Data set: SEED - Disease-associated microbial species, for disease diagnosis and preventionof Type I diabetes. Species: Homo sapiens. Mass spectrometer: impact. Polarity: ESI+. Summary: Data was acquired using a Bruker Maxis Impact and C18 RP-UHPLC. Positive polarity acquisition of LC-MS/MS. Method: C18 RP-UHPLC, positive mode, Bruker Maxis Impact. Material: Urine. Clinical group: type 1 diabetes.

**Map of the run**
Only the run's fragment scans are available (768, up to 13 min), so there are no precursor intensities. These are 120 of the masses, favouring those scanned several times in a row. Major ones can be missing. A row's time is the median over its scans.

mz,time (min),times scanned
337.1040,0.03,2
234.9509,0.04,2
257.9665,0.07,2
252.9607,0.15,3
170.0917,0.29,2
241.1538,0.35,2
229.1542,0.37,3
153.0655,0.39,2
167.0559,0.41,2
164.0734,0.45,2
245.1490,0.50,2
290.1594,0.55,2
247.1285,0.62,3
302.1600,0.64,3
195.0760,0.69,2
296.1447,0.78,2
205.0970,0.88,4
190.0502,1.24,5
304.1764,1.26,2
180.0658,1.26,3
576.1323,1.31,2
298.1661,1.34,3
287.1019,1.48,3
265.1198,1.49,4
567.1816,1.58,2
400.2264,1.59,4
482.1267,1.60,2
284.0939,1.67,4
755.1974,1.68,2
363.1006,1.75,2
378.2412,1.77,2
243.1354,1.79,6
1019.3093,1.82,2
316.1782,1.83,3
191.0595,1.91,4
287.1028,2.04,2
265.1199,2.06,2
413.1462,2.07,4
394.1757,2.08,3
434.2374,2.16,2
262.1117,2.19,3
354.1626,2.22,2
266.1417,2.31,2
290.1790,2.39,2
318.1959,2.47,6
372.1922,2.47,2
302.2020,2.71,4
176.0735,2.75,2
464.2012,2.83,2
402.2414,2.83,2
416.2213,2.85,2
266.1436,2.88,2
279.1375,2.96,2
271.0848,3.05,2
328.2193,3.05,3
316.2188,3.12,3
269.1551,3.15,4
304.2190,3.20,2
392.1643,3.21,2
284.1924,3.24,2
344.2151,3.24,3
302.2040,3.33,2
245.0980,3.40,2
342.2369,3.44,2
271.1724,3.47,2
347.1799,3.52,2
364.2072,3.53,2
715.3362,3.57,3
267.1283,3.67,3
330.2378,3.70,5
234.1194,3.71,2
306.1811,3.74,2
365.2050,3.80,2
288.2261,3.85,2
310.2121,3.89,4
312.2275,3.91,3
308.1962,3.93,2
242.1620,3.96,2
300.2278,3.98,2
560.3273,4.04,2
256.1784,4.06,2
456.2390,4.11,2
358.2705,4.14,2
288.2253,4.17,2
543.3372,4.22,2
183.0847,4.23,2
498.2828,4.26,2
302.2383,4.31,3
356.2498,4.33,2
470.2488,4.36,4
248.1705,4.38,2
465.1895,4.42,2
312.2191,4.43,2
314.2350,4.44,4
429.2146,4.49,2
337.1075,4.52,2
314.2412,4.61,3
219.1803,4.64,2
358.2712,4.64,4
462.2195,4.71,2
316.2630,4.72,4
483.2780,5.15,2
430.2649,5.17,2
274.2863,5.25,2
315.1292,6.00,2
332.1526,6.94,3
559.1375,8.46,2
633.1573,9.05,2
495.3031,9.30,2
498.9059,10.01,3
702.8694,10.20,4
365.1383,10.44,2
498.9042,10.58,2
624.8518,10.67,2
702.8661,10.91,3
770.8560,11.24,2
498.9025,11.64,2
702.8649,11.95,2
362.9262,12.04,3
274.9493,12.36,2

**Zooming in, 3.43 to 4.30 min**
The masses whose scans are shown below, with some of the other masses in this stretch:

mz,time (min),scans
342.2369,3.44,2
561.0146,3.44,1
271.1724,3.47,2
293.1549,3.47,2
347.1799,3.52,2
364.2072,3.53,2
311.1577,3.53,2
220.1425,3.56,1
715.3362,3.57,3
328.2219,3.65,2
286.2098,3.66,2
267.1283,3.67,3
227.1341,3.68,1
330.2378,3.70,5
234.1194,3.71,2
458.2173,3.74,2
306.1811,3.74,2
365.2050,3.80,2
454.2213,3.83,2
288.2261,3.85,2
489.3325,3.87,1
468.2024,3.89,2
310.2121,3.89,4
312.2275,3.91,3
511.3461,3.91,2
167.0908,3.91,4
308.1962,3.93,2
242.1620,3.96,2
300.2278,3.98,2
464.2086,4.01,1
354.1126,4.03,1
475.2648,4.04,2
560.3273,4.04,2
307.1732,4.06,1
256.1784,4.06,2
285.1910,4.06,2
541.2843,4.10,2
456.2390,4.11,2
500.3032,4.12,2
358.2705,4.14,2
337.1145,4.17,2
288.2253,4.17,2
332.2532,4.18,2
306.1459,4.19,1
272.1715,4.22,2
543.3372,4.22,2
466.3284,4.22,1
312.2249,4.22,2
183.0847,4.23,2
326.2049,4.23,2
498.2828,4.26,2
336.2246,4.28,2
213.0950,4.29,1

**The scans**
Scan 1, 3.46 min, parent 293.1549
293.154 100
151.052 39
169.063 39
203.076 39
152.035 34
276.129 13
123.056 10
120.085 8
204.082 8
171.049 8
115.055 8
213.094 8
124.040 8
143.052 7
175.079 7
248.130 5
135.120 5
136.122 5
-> Losses from the precursor: NH3 to 276.129. Formula candidates: C12H25N2O4S+ 0.39.

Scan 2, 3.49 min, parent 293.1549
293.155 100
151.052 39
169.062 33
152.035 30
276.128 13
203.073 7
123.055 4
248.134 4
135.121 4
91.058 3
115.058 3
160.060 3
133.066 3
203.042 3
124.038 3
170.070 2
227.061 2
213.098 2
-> Losses from the precursor: NH3 to 276.128, CH3NO to 248.134. Formula candidates: C12H25N2O4S+ 0.19.

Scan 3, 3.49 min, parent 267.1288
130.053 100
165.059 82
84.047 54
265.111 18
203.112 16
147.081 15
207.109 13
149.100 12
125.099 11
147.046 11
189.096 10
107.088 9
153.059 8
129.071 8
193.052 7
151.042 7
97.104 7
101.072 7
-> Losses from the precursor: C2H4O2 to 207.109, CH2O2 + H2O to 203.112. Small ions: 101.072 C4H9N2O+.

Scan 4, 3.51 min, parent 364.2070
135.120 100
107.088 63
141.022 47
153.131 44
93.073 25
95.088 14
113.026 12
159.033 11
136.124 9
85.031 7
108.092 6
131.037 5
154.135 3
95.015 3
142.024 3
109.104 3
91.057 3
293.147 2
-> Ion formula probably C18H31NNaO5+. Another ion of the same compound would help confirm this. Much of the strong signal is not assigned to this ion.

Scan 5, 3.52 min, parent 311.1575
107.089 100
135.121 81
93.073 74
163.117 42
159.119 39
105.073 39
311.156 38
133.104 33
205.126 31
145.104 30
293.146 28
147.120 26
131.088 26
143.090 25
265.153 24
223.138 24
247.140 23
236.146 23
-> Losses from the precursor: H2O to 293.146, CH2O2 to 265.153, CH2O2 + H2O to 247.140. Ion formula probably C13H24N2NaO5+. Another ion of the same compound would help confirm this. Much of the strong signal is not assigned to this ion.

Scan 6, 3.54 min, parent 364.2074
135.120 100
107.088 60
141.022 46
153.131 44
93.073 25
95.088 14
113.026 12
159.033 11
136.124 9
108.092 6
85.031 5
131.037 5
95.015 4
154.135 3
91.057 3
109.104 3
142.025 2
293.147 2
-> Ion formula probably C18H31NNaO5+. Another ion of the same compound would help confirm this. Much of the strong signal is not assigned to this ion.

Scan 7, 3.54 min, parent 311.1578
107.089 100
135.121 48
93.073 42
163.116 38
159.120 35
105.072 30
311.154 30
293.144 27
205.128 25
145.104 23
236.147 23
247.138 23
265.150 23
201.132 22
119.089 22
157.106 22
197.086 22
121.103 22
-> Losses from the precursor: CH2O2 to 265.150. Ion formula probably C13H24N2NaO5+. Another ion of the same compound would help confirm this. Much of the strong signal is not assigned to this ion.

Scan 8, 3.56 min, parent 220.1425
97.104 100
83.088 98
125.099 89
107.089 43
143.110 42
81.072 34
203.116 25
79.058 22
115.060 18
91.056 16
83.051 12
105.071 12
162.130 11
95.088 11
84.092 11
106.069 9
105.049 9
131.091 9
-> Losses from the precursor: NH3 to 203.116. Small ions: 83.051 C5H7O+.

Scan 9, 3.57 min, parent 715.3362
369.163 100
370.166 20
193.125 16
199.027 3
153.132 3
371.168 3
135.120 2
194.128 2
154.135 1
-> Formula candidates: C35H55O13S+ 0.10.

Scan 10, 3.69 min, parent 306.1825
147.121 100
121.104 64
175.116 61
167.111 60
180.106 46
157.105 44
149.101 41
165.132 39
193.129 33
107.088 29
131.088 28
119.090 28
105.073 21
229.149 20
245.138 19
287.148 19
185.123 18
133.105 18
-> Not annotated.

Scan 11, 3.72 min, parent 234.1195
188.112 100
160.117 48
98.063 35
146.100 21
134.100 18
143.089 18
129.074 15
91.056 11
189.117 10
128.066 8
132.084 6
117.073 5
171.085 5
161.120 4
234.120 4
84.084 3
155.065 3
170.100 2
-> Losses from the precursor: CH2O2 to 188.112, C2H2O3 to 160.117.

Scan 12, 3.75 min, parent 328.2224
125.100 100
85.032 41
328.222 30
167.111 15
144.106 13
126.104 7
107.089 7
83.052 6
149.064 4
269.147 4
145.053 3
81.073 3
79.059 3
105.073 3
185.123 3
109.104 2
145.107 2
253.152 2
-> Ion formula probably C16H30N3O4+. The call may need more than this one scan. Much of the strong signal is not assigned to this ion.

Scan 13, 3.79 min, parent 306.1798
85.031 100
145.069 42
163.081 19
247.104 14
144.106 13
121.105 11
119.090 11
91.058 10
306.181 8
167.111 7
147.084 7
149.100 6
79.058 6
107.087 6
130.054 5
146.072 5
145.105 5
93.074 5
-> Losses from the precursor: C3H9N to 247.104. Small ions: 107.087 C8H11+.

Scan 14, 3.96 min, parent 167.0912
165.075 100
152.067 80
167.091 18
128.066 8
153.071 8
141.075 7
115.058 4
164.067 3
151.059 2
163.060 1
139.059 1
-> Formula candidates: C6H15O5+ 0.52. The first would be C6H14O5 as [M+H]+.

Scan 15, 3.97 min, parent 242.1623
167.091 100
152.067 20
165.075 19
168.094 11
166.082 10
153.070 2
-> Unknown.

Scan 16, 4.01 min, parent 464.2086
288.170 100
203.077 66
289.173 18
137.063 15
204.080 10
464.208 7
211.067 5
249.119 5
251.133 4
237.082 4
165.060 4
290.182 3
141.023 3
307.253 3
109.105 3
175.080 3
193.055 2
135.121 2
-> Formula candidates: C24H34NO6S+ 0.14.

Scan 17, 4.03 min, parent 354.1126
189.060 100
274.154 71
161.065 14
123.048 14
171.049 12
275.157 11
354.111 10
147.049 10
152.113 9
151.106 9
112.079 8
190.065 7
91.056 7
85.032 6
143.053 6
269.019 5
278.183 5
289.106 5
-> Losses from the precursor: SO3 to 274.154. Formula candidates: C15H20N3O5S+ 0.16.

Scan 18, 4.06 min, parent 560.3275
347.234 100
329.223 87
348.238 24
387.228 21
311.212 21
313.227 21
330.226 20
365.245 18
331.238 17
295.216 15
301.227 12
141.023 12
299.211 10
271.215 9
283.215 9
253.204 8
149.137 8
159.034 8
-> Assigned ions: 329.223 C20H29N2O2+, 253.204 C13H25N4O+. Ion formula probably C32H42N5O4+.

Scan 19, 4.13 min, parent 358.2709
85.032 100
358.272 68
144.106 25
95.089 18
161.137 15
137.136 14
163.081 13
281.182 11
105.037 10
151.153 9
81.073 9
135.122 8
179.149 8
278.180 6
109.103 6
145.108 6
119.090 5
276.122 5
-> Ion formula probably C18H36N3O4+. The call may need more than this one scan. Much of the strong signal is not assigned to this ion.

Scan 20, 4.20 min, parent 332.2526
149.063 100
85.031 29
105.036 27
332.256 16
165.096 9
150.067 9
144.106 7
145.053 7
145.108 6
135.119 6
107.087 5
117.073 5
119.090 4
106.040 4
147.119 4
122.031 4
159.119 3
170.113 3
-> Small ions: 107.087 C8H11+.

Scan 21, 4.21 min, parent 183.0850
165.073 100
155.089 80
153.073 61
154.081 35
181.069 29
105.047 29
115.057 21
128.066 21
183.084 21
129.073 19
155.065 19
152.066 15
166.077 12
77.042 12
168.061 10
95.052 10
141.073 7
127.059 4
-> Losses from the precursor: H2O to 165.073, CO to 155.089, CH2O to 153.073. Formula candidates: C10H15OS+ 0.60. Assuming C10H15OS+: peaks explained: 165.073 C10H13S+, 155.089 C9H15S+, 153.073 C9H13S+, 115.057 C6H11S+.

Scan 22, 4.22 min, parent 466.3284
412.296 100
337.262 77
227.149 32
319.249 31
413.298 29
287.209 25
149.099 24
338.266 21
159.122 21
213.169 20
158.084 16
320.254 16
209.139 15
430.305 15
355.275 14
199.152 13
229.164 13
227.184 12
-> Losses from the precursor: 2 H2O to 430.305, 3 H2O to 412.296. Ion formula probably C23H49NO6P+. The call may need more than this one scan.

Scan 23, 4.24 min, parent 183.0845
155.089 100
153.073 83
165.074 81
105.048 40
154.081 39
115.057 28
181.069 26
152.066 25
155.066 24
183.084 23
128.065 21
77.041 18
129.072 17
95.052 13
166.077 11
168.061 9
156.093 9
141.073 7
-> Losses from the precursor: H2O to 165.074, CO to 155.089, CH2O to 153.073. Formula candidates: C10H15OS+ 0.83. Assuming C10H15OS+: assigned product ions: 165.074 C10H13S+, 155.089 C9H15S+, 153.073 C9H13S+, 141.073 C8H13S+, 115.057 C6H11S+, 77.041 C3H9S+.

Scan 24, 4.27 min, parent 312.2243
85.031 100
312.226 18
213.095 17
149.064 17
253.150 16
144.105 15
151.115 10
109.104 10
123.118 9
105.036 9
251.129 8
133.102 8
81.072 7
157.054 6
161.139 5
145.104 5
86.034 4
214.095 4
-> Losses from the precursor: C3H9N to 253.150. Small ions: 161.139 C6H17N4O+, 123.118 C9H15+, 81.072 C6H9+.

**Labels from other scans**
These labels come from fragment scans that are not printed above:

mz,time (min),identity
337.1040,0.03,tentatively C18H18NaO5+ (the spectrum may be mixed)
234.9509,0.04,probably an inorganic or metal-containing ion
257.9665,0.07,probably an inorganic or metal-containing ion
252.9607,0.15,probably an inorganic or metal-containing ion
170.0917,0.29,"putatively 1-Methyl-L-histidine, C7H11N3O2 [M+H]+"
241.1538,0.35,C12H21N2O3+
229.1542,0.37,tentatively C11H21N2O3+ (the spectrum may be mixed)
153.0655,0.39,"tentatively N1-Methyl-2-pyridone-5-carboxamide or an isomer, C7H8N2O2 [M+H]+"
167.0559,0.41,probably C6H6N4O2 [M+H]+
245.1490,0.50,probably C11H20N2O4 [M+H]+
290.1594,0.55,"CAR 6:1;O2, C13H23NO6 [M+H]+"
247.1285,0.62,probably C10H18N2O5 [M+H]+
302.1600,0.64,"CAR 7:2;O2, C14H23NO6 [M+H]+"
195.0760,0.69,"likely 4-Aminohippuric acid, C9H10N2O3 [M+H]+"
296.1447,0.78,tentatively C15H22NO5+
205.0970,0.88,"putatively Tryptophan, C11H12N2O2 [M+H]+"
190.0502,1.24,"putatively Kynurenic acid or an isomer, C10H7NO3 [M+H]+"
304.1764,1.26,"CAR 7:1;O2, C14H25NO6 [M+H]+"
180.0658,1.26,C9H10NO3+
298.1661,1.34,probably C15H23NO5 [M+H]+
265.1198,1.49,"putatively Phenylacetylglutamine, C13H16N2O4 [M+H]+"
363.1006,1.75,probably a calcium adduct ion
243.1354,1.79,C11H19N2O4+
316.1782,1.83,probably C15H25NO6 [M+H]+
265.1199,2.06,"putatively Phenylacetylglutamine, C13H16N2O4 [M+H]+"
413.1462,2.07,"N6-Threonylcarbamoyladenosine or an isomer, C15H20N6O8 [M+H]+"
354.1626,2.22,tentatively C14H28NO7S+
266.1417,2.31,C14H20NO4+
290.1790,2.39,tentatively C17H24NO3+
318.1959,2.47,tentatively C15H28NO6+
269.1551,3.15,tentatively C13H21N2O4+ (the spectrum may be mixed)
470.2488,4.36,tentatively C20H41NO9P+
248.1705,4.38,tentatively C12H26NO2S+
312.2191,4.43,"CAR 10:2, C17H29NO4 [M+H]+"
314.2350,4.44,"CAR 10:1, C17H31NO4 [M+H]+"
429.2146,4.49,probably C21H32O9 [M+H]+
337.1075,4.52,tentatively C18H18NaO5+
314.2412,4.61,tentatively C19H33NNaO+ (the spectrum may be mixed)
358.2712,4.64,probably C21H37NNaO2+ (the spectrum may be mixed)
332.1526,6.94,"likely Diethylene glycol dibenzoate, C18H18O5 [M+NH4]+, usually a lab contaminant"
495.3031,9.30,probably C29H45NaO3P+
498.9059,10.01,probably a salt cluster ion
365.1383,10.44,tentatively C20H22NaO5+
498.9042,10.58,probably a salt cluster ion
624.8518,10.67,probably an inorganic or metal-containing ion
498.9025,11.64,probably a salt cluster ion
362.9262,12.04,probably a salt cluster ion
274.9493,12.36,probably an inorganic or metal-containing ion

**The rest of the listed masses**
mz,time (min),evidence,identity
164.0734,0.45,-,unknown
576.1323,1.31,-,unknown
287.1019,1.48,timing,probably [M+Na]+ of the molecule that gives 265.1198 (putatively Phenylacetylglutamine)
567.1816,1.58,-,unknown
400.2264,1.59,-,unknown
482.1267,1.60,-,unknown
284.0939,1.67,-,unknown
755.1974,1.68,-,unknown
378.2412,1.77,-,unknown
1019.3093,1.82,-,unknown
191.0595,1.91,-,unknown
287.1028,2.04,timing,probably [M+Na]+ of the molecule that gives 265.1199 (putatively Phenylacetylglutamine)
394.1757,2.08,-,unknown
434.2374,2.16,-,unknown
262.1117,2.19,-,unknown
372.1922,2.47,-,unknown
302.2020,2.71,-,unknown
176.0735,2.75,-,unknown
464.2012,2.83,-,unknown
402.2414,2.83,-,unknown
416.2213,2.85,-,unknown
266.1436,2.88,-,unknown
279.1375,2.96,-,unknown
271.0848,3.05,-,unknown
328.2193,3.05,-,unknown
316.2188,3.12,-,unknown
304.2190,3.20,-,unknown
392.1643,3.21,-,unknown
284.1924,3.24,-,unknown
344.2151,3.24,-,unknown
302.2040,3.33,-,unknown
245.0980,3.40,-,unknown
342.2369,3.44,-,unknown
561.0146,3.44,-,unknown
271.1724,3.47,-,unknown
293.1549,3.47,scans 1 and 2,unknown
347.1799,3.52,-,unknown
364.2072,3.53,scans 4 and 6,tentatively C18H31NNaO5+ (the spectrum may be mixed)
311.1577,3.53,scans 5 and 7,tentatively C13H24N2NaO5+ (the spectrum may be mixed)
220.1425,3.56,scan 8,unknown
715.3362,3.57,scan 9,unknown
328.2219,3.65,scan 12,tentatively C16H30N3O4+ (the spectrum may be mixed)
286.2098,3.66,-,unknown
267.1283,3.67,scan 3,unknown
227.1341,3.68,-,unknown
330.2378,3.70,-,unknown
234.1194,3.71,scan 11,unknown
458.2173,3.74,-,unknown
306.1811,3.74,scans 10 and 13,unknown
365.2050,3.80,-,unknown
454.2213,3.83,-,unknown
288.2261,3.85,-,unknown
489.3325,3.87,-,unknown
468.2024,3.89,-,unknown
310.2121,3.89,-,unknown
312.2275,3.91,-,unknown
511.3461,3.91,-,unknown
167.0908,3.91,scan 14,unknown
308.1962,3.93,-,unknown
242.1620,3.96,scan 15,unknown
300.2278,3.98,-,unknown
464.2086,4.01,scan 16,unknown
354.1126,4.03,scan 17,unknown
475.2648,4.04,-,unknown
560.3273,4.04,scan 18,tentatively C32H42N5O4+
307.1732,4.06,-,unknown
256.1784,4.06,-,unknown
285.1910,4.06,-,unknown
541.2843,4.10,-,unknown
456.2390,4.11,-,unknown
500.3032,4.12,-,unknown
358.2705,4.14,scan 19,tentatively C18H36N3O4+ (the spectrum may be mixed)
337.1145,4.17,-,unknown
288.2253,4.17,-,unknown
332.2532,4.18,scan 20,unknown
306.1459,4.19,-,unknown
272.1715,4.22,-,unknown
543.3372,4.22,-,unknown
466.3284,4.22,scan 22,tentatively C23H49NO6P+
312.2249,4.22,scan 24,unknown
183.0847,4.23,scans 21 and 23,unknown
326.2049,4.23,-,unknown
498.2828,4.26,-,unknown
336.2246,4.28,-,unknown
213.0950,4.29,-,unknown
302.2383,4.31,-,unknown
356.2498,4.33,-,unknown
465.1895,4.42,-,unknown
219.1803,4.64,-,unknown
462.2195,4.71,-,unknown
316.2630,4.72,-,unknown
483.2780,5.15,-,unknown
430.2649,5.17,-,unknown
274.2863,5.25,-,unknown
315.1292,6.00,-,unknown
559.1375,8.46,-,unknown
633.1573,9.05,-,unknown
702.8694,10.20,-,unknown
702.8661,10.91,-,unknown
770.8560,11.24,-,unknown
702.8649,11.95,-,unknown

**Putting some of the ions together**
- At 1.49 min, 2 masses probably come from one molecule, putatively Phenylacetylglutamine (C13H16N2O4): 265.1198 [M+H]+ and 287.1019 [M+Na]+.
- At 2.06 min, 2 masses probably come from one molecule, putatively Phenylacetylglutamine (C13H16N2O4): 265.1199 [M+H]+ and 287.1028 [M+Na]+.